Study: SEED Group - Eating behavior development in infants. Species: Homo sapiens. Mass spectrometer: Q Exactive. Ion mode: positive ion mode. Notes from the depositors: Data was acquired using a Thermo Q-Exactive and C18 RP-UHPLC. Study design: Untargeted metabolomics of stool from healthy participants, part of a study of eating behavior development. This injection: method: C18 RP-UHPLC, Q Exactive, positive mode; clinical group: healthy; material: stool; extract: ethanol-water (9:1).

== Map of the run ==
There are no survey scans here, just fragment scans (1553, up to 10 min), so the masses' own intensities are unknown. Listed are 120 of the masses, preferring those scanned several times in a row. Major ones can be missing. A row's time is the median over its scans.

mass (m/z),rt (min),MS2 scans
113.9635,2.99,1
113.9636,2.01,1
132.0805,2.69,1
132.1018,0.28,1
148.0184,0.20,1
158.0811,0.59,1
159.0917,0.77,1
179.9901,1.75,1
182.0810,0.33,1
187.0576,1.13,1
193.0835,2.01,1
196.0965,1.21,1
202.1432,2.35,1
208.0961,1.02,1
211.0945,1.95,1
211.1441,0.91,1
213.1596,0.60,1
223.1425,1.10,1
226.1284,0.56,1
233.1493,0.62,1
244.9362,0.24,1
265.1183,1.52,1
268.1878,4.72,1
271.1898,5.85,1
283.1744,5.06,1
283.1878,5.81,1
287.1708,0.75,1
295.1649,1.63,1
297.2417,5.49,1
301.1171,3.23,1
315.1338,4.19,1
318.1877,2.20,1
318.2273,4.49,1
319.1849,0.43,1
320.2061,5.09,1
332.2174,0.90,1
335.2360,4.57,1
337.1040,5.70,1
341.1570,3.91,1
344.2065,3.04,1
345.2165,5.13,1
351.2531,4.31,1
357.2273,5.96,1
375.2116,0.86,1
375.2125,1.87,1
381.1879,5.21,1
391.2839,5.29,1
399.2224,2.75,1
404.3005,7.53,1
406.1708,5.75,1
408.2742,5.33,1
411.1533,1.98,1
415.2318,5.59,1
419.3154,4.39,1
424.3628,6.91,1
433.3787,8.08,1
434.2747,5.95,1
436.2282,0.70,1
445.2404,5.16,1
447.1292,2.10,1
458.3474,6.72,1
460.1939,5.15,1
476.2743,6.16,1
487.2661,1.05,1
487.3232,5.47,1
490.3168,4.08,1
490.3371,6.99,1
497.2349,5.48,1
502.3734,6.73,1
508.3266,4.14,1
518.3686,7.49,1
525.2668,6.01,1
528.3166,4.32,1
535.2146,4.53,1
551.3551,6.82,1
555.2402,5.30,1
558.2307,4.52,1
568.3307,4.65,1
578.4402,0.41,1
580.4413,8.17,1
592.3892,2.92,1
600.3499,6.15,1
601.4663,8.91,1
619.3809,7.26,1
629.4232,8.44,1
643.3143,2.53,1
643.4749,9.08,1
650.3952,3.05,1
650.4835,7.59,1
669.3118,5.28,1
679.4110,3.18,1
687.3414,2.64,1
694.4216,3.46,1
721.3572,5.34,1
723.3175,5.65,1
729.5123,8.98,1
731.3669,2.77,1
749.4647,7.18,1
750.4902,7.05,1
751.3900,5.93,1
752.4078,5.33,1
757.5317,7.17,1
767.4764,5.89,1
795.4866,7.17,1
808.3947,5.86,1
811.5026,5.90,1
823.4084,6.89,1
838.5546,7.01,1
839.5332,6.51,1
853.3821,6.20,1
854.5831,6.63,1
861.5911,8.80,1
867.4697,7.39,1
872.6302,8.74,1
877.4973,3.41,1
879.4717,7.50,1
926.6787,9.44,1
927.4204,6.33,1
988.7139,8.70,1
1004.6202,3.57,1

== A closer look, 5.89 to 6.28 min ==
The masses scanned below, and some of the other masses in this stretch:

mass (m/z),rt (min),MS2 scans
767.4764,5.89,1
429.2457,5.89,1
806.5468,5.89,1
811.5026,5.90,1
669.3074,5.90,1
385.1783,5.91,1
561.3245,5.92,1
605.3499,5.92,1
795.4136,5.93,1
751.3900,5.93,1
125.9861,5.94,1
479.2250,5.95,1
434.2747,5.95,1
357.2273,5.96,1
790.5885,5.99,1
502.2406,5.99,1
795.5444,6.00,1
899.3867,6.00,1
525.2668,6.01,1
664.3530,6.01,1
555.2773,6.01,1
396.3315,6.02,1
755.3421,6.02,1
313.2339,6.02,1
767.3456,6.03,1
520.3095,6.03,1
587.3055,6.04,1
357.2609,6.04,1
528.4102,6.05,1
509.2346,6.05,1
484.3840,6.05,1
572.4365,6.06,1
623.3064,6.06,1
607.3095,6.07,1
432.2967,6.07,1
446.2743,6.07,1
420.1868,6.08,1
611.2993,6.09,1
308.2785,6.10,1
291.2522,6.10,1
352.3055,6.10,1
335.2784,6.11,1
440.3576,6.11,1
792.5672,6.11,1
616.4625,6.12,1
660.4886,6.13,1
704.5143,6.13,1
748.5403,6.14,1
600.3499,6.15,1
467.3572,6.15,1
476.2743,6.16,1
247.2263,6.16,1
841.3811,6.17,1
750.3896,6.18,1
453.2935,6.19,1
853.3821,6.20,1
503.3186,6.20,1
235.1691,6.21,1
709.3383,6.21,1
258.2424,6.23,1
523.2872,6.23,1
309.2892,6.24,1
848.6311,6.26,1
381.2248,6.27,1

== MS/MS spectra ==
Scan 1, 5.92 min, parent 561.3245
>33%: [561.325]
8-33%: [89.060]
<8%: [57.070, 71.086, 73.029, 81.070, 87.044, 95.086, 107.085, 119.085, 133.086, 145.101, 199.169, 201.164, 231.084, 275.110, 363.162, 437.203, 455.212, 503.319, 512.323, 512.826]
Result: Ion C26H50NaO11+, likely [M+Na]+ of C26H50O11; structure open. A better scan would help confirm this. Estimated probability 0.75.
Chance of each structure for C26H50O11 [M+Na]+:
- 39% CCCCCCCCCC(=O)OCCOCCOCCOCCOCCOCCOCCOCC(=O)O
- 61% something else

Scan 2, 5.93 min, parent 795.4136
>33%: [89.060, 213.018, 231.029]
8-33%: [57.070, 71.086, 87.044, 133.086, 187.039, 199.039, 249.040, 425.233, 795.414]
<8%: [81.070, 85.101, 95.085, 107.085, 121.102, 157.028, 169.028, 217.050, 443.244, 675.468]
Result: Low-mass fragments fit 121.102 C9H13+, 89.060 C4H9O2+, 87.044 C4H7O2+, 71.086 C5H11+, 57.070 C4H9+.

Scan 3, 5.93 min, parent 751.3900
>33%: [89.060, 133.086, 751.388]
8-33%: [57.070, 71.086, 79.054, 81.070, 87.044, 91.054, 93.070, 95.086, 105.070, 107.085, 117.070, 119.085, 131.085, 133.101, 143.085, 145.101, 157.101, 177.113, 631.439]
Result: Tentative formulas, best first: C39H59O14+, score 0.72. If right, neutral C39H58O14, [M+H]+. Under C39H59O14+: assigned ions: 89.060 C4H9O2+, 87.044 C4H7O2+.

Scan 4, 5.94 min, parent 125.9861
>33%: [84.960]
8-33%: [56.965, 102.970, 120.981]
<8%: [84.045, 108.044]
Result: Likely calcium adduct ion: CaC3H4NO2+. Estimated probability 0.65.

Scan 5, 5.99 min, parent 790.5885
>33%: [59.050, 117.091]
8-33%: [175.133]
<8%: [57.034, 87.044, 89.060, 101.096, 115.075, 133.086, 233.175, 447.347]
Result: Fragments: 175.133 C9H19O3+, 117.091 C6H13O2+, 115.075 C6H11O2+, 89.060 C4H9O2+, 59.050 C3H7O+, 57.034 C3H5O+. [M+NH4]+ of C39H80O14, probably CC(O)COC(C)COC(C)COC(C)COC(C)COC(C)COC(C)COC(C)COC(C)COC(C)COC(C)COC(C)COC(C)CO. Estimated probability 0.77. Class: Organooxygen compounds.
Chance of each structure for C39H80O14 [M+NH4]+:
- 77% CC(O)COC(C)COC(C)COC(C)COC(C)COC(C)COC(C)COC(C)COC(C)COC(C)COC(C)COC(C)COC(C)CO
- 23% something else

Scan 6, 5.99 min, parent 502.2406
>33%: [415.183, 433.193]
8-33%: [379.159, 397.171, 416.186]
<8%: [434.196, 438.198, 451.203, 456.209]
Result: Best ion formula, uncertain: C22H41KNO9+. Another ion of the same compound would help confirm this. Much of the strong signal is not assigned to this ion.

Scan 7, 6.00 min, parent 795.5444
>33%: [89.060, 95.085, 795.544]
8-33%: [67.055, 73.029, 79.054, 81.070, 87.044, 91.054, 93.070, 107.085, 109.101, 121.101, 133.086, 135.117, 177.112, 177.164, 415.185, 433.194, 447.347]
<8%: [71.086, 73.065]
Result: Comes out with scan 5, and together they fit one molecule, C39H80O14, as [M+NH4]+ there and [M+Na]+ here. [M+Na]+ of C39H80O14, probably CC(O)COC(C)COC(C)COC(C)COC(C)COC(C)COC(C)COC(C)COC(C)COC(C)COC(C)COC(C)COC(C)CO. Estimated probability 0.72. Class: Organooxygen compounds. Another ion of the same compound would help confirm this.

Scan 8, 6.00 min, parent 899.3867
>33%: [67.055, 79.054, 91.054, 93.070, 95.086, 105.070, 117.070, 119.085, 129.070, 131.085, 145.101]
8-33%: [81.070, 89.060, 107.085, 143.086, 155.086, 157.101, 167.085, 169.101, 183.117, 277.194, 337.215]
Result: Low-mass fragments fit 117.070 C9H9+, 105.070 C8H9+, 93.070 C7H9+, 91.054 C7H7+, 79.054 C6H7+.

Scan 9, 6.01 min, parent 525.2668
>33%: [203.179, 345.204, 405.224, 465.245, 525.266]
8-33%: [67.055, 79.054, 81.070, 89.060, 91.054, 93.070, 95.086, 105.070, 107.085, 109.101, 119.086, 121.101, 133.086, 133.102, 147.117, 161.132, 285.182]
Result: Neutral losses: C2H4O2 to 465.245, C6H12O6 to 345.204. Low-mass fragments fit 147.117 C11H15+, 121.101 C9H13+, 95.086 C7H11+, 89.060 C4H9O2+, 81.070 C6H9+. Tentative formulas, best first: C25H42NaO10+, score 0.13.

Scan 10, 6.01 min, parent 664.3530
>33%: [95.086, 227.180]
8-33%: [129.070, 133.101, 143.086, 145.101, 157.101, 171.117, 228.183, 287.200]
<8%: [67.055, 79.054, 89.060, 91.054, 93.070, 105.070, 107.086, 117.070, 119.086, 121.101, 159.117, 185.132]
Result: Tentative formulas, best first: C31H54NO14+, score 0.71. If right, neutral C31H50O14, [M+NH4]+. Under C31H54NO14+: fragments: 287.200 C19H27O2+, 227.180 C17H23+, 171.117 C13H15+, 157.101 C12H13+, 145.101 C11H13+, 95.086 C7H11+.

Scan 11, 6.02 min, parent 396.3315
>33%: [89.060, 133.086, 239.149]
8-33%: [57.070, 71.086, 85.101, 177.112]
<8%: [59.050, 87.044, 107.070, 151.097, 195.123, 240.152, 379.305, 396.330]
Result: [M+NH4]+ of C20H42O6; a weak lead is 2-[2-[2-[2-(2-decoxyethoxy)ethoxy]ethoxy]ethoxy]ethanol, CCCCCCCCCCOCCOCCOCCOCCOCCO or something close to it. Estimated probability 0.52. Class: Organooxygen compounds.

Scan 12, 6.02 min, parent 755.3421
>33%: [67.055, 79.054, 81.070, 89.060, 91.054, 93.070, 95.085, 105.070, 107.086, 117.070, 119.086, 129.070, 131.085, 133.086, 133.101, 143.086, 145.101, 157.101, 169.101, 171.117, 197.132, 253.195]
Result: Tentative formulas, best first: C44H51O11+, score 0.54. If right, neutral C44H50O11, [M+H]+. Under C44H51O11+: peaks explained: 119.086 C9H11+, 93.070 C7H9+, 91.054 C7H7+.

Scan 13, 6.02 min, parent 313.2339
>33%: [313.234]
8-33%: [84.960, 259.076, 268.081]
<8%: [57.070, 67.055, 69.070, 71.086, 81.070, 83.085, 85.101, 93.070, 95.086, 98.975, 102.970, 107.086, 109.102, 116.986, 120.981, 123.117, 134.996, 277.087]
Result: Best ion formula, uncertain: C16H34NaO4+. Another ion of the same compound would help confirm this.

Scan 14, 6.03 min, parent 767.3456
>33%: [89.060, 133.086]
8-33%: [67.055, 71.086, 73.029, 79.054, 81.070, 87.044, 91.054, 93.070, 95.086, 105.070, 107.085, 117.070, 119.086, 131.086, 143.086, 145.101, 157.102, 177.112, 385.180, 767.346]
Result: Best ion formula, uncertain: C36H56NaO16+. Another ion of the same compound would help confirm this. Estimated probability 0.70.

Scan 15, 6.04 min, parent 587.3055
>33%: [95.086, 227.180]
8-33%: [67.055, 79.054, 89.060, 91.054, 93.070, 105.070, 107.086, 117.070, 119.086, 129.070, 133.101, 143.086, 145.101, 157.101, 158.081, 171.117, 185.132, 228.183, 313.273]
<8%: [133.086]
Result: Fragment formulas: 227.180 C17H23+, 171.117 C13H15+, 95.086 C7H11+. Best ion formula, uncertain: C29H47O12+. Estimated probability 0.59.

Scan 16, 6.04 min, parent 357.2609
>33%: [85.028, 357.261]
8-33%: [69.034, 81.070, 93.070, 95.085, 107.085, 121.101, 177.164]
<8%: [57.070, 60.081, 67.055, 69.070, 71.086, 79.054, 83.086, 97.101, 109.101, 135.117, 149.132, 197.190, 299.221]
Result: [M+Na]+ of C18H38O5; a weak lead is 2-[2-[2-(2-decoxyethoxy)ethoxy]ethoxy]ethanol, CCCCCCCCCCOCCOCCOCCOCCO or something close to it. Estimated probability 0.56. Class: Organooxygen compounds. Another ion of the same compound would help confirm this.

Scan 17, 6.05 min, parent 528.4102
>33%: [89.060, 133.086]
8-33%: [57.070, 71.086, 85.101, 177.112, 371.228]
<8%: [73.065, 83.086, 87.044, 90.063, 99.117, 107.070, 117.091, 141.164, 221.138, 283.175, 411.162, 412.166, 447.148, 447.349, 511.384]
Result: Assigned product ions: 177.112 C8H17O4+, 89.060 C4H9O2+, 85.101 C6H13+. Likely CCCCCCCCCCOCCOCCOCCOCCOCCOCCOCCOCCO or a close isomer (C26H54O9, [M+NH4]+). Estimated probability 0.70. Class: Organooxygen compounds.

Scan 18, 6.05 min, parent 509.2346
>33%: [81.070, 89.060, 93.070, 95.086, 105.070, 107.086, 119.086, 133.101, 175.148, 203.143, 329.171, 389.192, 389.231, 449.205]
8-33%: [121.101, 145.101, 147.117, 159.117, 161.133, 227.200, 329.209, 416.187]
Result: Neutral losses: C6H12O6 to 329.171. Low-mass fragments fit 119.086 C9H11+, 107.086 C8H11+, 95.086 C7H11+, 93.070 C7H9+, 81.070 C6H9+.

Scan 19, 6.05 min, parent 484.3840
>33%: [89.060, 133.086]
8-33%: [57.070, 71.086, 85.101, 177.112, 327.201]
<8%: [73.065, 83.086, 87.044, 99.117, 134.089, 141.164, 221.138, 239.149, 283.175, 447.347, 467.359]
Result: Fragments: 327.201 C14H31O8+, 177.112 C8H17O4+, 89.060 C4H9O2+, 85.101 C6H13+, 71.086 C5H11+, 57.070 C4H9+. [M+NH4]+ of C24H50O8; a weak lead is CCCCCCCCCCOCCOCCOCCOCCOCCOCCOCCO or something close to it. Estimated probability 0.67. Class: Organooxygen compounds.

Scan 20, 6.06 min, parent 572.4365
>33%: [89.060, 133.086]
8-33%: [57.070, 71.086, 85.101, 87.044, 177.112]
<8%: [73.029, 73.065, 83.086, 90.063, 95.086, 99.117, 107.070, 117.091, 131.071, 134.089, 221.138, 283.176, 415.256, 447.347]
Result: Peaks explained: 177.112 C8H17O4+, 89.060 C4H9O2+, 85.101 C6H13+, 71.086 C5H11+. [M+NH4]+ of C28H58O10; a weak lead is CCCCCCCCCCOCCOCCOCCOCCOCCOCCOCCOCCOCCO or something close to it. Estimated probability 0.53. Class: Organooxygen compounds.

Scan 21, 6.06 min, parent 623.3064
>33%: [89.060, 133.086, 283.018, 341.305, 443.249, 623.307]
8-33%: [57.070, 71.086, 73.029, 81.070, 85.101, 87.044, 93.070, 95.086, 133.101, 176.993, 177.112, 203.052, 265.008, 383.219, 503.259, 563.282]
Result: Low-mass fragments fit 95.086 C7H11+, 89.060 C4H9O2+, 87.044 C4H7O2+, 71.086 C5H11+, 57.070 C4H9+.

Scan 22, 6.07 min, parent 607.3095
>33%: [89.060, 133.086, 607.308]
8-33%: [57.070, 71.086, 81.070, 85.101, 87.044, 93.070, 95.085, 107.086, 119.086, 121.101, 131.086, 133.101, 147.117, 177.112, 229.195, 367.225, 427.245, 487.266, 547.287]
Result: Neutral losses: C6H12O6 to 427.245. Best ion formula, uncertain: C30H48NaO11+. Another ion of the same compound would help confirm this. Estimated probability 0.71.

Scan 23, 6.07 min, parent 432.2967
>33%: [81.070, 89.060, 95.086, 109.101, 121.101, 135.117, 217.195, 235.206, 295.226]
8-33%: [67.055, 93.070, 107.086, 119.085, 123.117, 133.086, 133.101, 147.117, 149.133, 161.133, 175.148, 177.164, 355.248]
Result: Assigned product ions: 217.195 C16H25+, 135.117 C10H15+, 95.086 C7H11+. Ion C22H42NO7+, likely [M+NH4]+ of C22H38O7; structure open. Estimated probability 0.81.

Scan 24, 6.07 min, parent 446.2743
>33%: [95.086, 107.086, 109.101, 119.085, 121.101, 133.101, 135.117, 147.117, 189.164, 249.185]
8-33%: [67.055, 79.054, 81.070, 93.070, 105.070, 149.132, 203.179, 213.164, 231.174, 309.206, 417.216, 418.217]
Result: Fragments: 249.185 C16H25O2+, 189.164 C14H21+, 95.086 C7H11+. Ion C22H40NO8+, likely [M+NH4]+ of C22H36O8; structure open. Estimated probability 0.99.

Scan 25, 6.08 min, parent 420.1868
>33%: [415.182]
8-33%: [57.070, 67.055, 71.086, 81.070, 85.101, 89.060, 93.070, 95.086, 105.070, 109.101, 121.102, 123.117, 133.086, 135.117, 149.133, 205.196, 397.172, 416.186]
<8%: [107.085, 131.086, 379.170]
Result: Low-mass fragments fit 109.101 C8H13+, 105.070 C8H9+, 95.086 C7H11+, 89.060 C4H9O2+, 81.070 C6H9+.

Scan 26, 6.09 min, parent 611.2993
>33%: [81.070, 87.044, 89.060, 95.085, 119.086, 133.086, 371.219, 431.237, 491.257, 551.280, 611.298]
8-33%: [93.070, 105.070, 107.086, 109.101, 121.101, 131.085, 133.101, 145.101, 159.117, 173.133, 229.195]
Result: Neutral losses: C2H4O2 to 551.280, C6H12O6 to 431.237. Low-mass fragments fit 119.086 C9H11+, 95.085 C7H11+, 89.060 C4H9O2+, 87.044 C4H7O2+, 81.070 C6H9+.

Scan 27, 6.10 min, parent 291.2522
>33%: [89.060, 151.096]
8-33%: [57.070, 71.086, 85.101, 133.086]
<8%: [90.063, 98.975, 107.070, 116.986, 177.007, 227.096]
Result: Assigned product ions: 151.096 C6H15O4+, 85.101 C6H13+, 71.086 C5H11+, 57.070 C4H9+. [M+H]+ of C16H34O4; a weak lead is 2-[2-(2-decoxyethoxy)ethoxy]ethanol, CCCCCCCCCCOCCOCCOCCO or something close to it. Estimated probability 0.70. Class: Organooxygen compounds.

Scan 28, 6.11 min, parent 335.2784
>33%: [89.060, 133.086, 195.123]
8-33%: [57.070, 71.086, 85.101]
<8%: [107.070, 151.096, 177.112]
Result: Appears at about the same time as scan 16, and the two masses fit one molecule, C18H38O5, as [M+Na]+ there and [M+H]+ here. Assigned product ions: 195.123 C8H19O5+, 71.086 C5H11+, 57.070 C4H9+. [M+H]+ of C18H38O5; a weak lead is 2-[2-[2-(2-decoxyethoxy)ethoxy]ethoxy]ethanol, CCCCCCCCCCOCCOCCOCCOCCO or something close to it. Estimated probability 0.70. Class: Organooxygen compounds.

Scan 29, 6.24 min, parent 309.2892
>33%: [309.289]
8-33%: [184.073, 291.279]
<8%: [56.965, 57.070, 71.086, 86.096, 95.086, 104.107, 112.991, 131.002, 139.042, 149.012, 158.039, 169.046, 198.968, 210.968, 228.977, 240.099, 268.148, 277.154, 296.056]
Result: Neutral losses: H2O to 291.279. Low-mass fragments fit 104.107 C5H14NO+, 95.086 C7H11+, 86.096 C5H12N+, 71.086 C5H11+, 57.070 C4H9+.

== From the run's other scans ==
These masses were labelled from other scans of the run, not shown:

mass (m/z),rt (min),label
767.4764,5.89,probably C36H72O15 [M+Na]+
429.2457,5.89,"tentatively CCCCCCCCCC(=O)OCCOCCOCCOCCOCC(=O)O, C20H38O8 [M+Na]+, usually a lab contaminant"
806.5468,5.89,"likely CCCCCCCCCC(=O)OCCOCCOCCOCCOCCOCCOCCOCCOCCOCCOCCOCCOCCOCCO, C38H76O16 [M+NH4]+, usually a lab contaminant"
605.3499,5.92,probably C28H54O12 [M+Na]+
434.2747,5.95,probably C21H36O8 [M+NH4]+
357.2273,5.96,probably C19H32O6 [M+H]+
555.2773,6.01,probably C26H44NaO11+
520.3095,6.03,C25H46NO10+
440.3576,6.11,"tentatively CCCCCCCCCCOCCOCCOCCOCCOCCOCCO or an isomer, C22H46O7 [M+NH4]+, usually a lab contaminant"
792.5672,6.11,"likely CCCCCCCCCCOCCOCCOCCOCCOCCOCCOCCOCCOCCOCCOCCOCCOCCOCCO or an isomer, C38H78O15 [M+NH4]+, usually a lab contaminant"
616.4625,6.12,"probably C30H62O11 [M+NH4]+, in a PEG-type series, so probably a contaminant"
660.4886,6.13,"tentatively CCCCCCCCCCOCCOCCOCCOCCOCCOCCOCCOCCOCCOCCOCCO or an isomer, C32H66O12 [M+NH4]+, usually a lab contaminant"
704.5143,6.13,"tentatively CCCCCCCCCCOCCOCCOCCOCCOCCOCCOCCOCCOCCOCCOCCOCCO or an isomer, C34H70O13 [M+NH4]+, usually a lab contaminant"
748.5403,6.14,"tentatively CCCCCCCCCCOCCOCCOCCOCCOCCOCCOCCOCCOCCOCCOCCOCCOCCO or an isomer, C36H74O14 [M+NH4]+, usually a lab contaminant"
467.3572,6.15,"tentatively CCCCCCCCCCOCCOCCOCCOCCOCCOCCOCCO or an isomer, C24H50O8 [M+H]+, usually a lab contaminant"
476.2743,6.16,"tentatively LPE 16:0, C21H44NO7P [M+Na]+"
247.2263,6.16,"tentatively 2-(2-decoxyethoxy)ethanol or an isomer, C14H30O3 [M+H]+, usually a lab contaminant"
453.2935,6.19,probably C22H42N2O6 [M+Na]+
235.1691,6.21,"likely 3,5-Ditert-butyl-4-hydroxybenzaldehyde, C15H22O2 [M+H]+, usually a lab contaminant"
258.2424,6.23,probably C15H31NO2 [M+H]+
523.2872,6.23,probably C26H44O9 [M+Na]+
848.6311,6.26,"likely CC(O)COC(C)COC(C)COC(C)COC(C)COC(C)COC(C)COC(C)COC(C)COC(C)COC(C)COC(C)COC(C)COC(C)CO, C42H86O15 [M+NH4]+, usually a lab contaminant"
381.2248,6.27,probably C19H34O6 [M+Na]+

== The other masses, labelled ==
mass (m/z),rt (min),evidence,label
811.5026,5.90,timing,"probably [M+Na]+ of the molecule that gives 806.5468 (C38H76O16), usually a lab contaminant"
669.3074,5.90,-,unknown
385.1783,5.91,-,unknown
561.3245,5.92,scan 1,probably C26H50O11 [M+Na]+
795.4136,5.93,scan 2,unknown
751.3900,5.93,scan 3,unknown
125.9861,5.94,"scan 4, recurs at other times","probably a calcium adduct ion (perhaps background, or a peak's tail)"
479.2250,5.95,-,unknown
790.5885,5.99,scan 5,"likely CC(O)COC(C)COC(C)COC(C)COC(C)COC(C)COC(C)COC(C)COC(C)COC(C)COC(C)COC(C)COC(C)CO, C39H80O14 [M+NH4]+, usually a lab contaminant"
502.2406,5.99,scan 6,tentatively C22H41KNO9+ (the spectrum may be mixed)
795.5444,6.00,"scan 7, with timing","probably [M+Na]+ of the molecule that gives 790.5885 (C39H80O14), usually a lab contaminant"
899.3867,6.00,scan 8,unknown
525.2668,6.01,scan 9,unknown
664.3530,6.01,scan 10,unknown
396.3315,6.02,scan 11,"tentatively 2-[2-[2-[2-(2-decoxyethoxy)ethoxy]ethoxy]ethoxy]ethanol or an isomer, C20H42O6 [M+NH4]+, usually a lab contaminant"
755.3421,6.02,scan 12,unknown
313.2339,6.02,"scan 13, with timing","probably [M+Na]+ of the molecule that gives 291.2522 (tentatively 2-[2-(2-decoxyethoxy)ethoxy]ethanol or an isomer), usually a lab contaminant"
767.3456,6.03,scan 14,tentatively C36H56NaO16+
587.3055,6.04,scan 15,tentatively C29H47O12+
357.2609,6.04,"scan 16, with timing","probably [M+Na]+ of the molecule that gives 335.2784 (C18H38O5), usually a lab contaminant"
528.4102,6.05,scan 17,"likely CCCCCCCCCCOCCOCCOCCOCCOCCOCCOCCOCCO or an isomer, C26H54O9 [M+NH4]+, usually a lab contaminant"
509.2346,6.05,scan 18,unknown
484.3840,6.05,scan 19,"tentatively CCCCCCCCCCOCCOCCOCCOCCOCCOCCOCCO or an isomer, C24H50O8 [M+NH4]+, usually a lab contaminant"
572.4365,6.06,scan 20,"tentatively CCCCCCCCCCOCCOCCOCCOCCOCCOCCOCCOCCOCCO or an isomer, C28H58O10 [M+NH4]+, usually a lab contaminant"
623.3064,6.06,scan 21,unknown
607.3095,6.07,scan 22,tentatively C30H48NaO11+
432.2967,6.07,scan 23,probably C22H38O7 [M+NH4]+
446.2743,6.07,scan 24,probably C22H36O8 [M+NH4]+
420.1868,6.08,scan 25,unknown
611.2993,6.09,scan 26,unknown
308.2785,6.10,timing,"probably [M+NH4]+ of the molecule that gives 291.2522 (tentatively 2-[2-(2-decoxyethoxy)ethoxy]ethanol or an isomer), usually a lab contaminant"
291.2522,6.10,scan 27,"tentatively 2-[2-(2-decoxyethoxy)ethoxy]ethanol or an isomer, C16H34O4 [M+H]+, usually a lab contaminant"
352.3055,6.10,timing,"probably [M+NH4]+ of the molecule that gives 335.2784 (C18H38O5), usually a lab contaminant"
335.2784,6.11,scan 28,"tentatively 2-[2-[2-(2-decoxyethoxy)ethoxy]ethoxy]ethanol or an isomer, C18H38O5 [M+H]+, usually a lab contaminant"
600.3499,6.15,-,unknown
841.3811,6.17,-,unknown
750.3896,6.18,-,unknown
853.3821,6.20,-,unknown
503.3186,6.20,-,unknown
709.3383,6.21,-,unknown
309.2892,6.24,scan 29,unknown

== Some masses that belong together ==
- At 5.89 min, 2 masses probably come from one molecule, likely CCCCCCCCCC(=O)OCCOCCOCCOCCOCCOCCOCCOCCOCCOCCOCCOCCOCCOCCO (C38H76O16), usually a lab contaminant: 806.5468 [M+NH4]+ and 811.5026 [M+Na]+.
- At 5.99 min, 2 masses probably come from one molecule, likely CC(O)COC(C)COC(C)COC(C)COC(C)COC(C)COC(C)COC(C)COC(C)COC(C)COC(C)COC(C)COC(C)CO (C39H80O14), usually a lab contaminant: 790.5885 [M+NH4]+ and 795.5444 [M+Na]+.
- At 6.10 min, 3 masses probably come from one molecule, tentatively 2-[2-(2-decoxyethoxy)ethoxy]ethanol or an isomer (C16H34O4), usually a lab contaminant: 291.2522 [M+H]+, 313.2339 [M+Na]+ and 308.2785 [M+NH4]+.
- At 6.11 min, 3 masses probably come from one molecule, tentatively 2-[2-[2-(2-decoxyethoxy)ethoxy]ethoxy]ethanol or an isomer (C18H38O5), usually a lab contaminant: 335.2784 [M+H]+, 357.2609 [M+Na]+ and 352.3055 [M+NH4]+.